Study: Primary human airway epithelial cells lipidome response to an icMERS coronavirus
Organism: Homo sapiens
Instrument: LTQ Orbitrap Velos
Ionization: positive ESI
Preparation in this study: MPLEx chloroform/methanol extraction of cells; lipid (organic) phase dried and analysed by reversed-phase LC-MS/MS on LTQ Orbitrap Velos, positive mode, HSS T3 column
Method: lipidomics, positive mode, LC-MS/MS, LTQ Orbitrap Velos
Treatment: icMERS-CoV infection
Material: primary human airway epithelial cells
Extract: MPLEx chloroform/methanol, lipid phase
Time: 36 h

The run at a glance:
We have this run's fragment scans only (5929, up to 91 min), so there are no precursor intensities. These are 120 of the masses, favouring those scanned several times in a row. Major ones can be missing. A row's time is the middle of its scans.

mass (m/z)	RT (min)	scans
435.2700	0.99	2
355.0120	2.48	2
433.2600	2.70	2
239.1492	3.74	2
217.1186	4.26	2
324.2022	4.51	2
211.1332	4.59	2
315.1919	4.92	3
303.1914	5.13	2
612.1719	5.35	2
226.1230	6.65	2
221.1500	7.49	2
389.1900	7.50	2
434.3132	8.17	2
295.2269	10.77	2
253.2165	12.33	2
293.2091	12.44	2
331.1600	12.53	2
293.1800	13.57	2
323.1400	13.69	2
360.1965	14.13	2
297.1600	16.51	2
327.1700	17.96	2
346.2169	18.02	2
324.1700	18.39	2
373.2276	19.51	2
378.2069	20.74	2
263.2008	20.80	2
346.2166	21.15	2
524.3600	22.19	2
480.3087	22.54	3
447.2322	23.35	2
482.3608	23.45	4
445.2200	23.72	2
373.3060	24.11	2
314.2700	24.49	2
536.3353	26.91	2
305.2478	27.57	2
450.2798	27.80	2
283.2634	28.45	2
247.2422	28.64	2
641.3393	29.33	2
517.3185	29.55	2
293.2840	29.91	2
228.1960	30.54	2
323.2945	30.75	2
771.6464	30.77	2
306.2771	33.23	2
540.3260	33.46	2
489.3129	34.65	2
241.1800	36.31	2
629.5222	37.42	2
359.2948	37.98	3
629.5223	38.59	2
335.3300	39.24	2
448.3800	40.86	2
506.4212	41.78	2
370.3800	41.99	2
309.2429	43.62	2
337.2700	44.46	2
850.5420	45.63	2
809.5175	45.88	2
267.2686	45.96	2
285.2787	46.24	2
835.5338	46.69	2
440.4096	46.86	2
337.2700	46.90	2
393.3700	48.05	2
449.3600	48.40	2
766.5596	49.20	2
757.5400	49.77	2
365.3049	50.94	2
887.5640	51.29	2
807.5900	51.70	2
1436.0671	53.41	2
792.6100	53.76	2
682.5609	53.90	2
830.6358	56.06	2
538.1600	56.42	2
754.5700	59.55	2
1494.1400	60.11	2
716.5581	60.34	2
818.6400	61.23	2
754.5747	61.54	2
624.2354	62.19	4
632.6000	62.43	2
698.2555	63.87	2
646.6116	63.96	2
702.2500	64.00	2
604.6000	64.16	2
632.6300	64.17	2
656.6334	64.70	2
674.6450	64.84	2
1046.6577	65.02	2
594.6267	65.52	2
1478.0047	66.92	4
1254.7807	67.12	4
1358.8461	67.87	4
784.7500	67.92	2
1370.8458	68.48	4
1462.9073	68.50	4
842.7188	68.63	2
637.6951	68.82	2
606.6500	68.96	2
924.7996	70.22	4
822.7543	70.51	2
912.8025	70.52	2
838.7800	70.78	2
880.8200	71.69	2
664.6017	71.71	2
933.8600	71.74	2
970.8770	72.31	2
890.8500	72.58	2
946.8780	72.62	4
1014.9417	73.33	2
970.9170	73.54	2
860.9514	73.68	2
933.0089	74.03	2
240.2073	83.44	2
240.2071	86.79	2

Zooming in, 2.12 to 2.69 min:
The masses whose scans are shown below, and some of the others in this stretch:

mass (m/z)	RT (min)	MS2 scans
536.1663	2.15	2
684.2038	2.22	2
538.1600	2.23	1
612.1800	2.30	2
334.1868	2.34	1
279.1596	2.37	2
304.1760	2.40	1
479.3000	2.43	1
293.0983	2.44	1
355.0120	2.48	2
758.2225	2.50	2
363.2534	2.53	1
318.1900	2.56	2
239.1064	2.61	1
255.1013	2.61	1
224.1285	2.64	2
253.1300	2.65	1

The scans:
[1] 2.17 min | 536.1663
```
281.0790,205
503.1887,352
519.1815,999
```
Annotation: Likely siloxane background ion. This scan alone may not settle the call. Confidence 0.93.

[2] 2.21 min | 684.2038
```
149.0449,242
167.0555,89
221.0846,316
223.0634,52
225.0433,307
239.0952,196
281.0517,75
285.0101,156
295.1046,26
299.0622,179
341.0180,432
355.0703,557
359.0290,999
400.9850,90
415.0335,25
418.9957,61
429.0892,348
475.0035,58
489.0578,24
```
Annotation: Likely siloxane background ion. Confidence 0.95.

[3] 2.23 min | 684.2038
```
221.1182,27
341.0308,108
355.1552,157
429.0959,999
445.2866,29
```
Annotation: Likely siloxane background ion. This scan alone may not settle the call. Confidence 0.93.

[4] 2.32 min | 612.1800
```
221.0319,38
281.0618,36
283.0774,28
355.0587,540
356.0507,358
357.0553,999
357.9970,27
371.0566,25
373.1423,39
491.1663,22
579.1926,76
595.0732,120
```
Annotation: Likely siloxane background ion. This scan alone may not settle the call. Confidence 0.88.

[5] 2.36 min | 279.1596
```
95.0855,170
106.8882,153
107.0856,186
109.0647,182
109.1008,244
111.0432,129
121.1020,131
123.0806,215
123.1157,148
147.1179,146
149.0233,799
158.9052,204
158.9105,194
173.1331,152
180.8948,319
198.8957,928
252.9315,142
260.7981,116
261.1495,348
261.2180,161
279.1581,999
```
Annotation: Ion formula probably C16H23O4+. Confidence 0.80. Class: Benzene and substituted derivatives.
Structure candidates for C16H22O4 [M+H]+, most likely first: 2-Methyl butyl propyl phthalate, CCCOC(=O)c1ccccc1C(=O)OCC(C)CC 4% | Octyl hydrogen phthalate, CCCCCCCCOC(=O)c1ccccc1C(=O)O 4% | Diisobutyl phthalate, CC(C)COC(=O)c1ccccc1C(=O)OCC(C)C 3% | other 89%
Peaks: m/z 95.0855 C7H11+ (loss of C9H12O4) | m/z 107.0856 C8H11+ (loss of C8H12O4) | m/z 109.0647 C7H9O+ (loss of C9H14O3) | m/z 109.1008 C8H13+ (loss of C8H10O4) | m/z 111.0432 C6H7O2+ (loss of C10H16O2) | m/z 121.1020 C9H13+ (loss of C7H10O4) | m/z 123.0806 C8H11O+ (loss of C8H12O3) | m/z 147.1179 C11H15+ (loss of C5H8O4) | m/z 149.0233 C8H5O3+ (loss of C8H18O) | m/z 173.1331 C13H17+ (loss of C3H6O4) | m/z 261.1495 C16H21O3+ (loss of H2O) | m/z 279.1581 C16H23O4+ (precursor)

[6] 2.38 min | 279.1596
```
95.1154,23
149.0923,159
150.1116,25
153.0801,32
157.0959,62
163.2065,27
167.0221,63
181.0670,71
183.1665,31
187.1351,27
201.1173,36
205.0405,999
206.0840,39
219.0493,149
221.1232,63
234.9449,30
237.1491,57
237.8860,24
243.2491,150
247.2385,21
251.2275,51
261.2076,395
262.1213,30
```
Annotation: Ion formula probably C16H23O4+. This scan alone may not settle the call. Much of the strong signal is not assigned to this ion.

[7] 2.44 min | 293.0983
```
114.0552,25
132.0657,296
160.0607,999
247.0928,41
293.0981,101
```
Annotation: EDTA, O=C(O)CN(CCN(CC(=O)O)CC(=O)O)CC(=O)O; C10H16N2O8, [M+H]+. No standard was run. Confidence 0.94. Class: Carboxylic acids and derivatives.
Structure candidates for C10H16N2O8 [M+H]+, most likely first: EDTA, O=C(O)CN(CCN(CC(=O)O)CC(=O)O)CC(=O)O 94% | other 6%
Peaks: m/z 132.0657 C5H10NO3+ (loss of C5H7NO5) | m/z 160.0607 C6H10NO4+ (loss of C4H7NO4) | m/z 247.0928 C9H15N2O6+ (loss of CH2O2) | m/z 293.0981 C10H17N2O8+ (precursor)

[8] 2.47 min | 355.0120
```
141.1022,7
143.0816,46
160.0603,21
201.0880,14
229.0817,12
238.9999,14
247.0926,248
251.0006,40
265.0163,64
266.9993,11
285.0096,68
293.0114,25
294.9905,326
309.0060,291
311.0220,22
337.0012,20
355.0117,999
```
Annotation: Mass differences fit CH2O2 to 309.0060, C2H4O2 to 294.9905. By mass alone: 143.0816 C6H11N2O2+. Formula: undetermined. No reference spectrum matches.

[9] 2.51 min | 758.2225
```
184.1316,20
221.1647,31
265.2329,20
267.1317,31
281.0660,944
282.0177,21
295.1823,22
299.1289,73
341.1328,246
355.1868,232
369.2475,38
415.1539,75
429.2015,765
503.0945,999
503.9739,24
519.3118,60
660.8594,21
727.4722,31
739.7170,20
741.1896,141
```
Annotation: Likely siloxane background ion. This scan alone may not settle the call. Confidence 0.93.

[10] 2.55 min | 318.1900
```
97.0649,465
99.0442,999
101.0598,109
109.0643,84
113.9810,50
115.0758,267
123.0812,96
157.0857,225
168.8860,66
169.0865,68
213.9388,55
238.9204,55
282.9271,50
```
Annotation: C15H28NO6+; most likely C15H24O6 as [M+NH4]+. No structure assigned. Confidence 0.91.
Peaks: m/z 97.0649 C6H9O+ | m/z 99.0442 C5H7O2+ | m/z 101.0598 C5H9O2+ | m/z 109.0643 C7H9O+ | m/z 115.0758 C6H11O2+ | m/z 123.0812 C8H11O+ (loss of C7H17NO5) | m/z 157.0857 C8H13O3+ (loss of C7H15NO3) | m/z 169.0865 C9H13O3+ (loss of C6H15NO3)

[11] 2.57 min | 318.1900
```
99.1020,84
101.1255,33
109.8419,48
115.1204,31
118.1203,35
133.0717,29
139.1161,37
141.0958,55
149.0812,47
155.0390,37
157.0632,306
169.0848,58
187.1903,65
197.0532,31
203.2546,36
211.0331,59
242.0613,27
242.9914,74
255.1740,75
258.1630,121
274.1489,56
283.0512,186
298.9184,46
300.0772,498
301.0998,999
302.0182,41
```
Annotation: Ion formula C15H28NO6+; adduct and structure open. This scan alone may not settle the call. Much of the strong signal is not assigned to this ion.

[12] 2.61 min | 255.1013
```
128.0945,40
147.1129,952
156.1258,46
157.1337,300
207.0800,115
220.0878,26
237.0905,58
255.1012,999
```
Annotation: C8H19N2O5S+; most likely C8H18N2O5S as [M+H]+. No structure assigned. Confidence 0.87.
Structure candidates for C8H18N2O5S [M+H]+, most likely first: O=S(=O)(O)CC[N+]1([O-])CCN(CCO)CC1 (in silico) 21% | other 79%
Peaks: m/z 147.1129 C6H15N2O2+ (loss of C2H4O3S) | m/z 157.1337 C8H17N2O+ (loss of H2O4S) | m/z 207.0800 C7H15N2O3S+ (loss of CH4O2) | m/z 237.0905 C8H17N2O4S+ (loss of H2O) | m/z 255.1012 C8H19N2O5S+ (precursor)

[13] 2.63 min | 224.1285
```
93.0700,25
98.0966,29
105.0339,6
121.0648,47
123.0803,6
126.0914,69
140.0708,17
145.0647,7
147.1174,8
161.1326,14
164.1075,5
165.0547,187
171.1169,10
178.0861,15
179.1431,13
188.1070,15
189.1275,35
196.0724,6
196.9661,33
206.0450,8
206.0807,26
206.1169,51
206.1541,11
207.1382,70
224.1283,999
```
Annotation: Ion formula probably C12H18NO3+. Confidence 0.79.
Peaks: m/z 93.0700 C7H9+ (loss of C5H9NO3) | m/z 98.0966 C6H12N+ (loss of C6H6O3) | m/z 121.0648 C8H9O+ (loss of C4H9NO2) | m/z 126.0914 C7H12NO+ (loss of C5H6O2) | m/z 140.0708 C7H10NO2+ (loss of C5H8O) | m/z 147.1174 C11H15+ (loss of CH3NO3) | m/z 165.0547 C9H9O3+ (loss of C3H9N) | m/z 178.0861 C10H12NO2+ (loss of C2H6O) | m/z 188.1070 C12H14NO+ (loss of 2 H2O) | m/z 206.1169 C12H16NO2+ (loss of H2O) | m/z 224.1283 C12H18NO3+ (precursor)

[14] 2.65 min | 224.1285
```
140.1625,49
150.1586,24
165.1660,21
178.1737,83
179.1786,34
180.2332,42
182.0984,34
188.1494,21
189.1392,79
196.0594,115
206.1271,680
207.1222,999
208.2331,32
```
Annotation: Ion formula probably C12H18NO3+. This scan alone may not settle the call. Much of the strong signal is not assigned to this ion.

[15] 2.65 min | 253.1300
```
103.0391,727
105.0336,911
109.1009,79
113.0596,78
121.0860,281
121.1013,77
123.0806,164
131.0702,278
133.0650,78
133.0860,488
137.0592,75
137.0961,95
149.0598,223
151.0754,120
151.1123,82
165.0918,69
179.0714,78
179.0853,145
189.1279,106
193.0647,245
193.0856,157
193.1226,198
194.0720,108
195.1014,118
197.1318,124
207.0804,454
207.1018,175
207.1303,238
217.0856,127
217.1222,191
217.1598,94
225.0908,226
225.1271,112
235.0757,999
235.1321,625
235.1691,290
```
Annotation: By mass alone: 151.1123 C10H15O+, 121.1013 C9H13+, 121.0860 C5H13O3+, 109.1009 C8H13+, 103.0391 C4H7O3+. Formula: undetermined. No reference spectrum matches.

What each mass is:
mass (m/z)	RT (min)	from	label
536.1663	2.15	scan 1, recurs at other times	probably a siloxane background ion (perhaps background, or a peak's tail)
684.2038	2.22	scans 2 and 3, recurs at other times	probably a siloxane background ion (perhaps background, or a peak's tail)
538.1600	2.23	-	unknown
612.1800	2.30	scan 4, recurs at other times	probably a siloxane background ion (perhaps background, or a peak's tail)
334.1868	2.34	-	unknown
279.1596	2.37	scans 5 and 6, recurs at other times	tentatively C16H23O4+ (perhaps background, or a peak's tail)
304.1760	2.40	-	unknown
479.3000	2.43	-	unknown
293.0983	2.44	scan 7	EDTA, C10H16N2O8 [M+H]+, usually a lab contaminant
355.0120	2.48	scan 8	unknown
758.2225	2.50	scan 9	probably a siloxane background ion
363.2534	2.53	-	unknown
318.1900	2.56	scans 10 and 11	probably C15H24O6 [M+NH4]+
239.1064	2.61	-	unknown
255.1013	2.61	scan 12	probably C8H18N2O5S [M+H]+
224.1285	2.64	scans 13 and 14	tentatively C12H18NO3+
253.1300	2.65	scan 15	unknown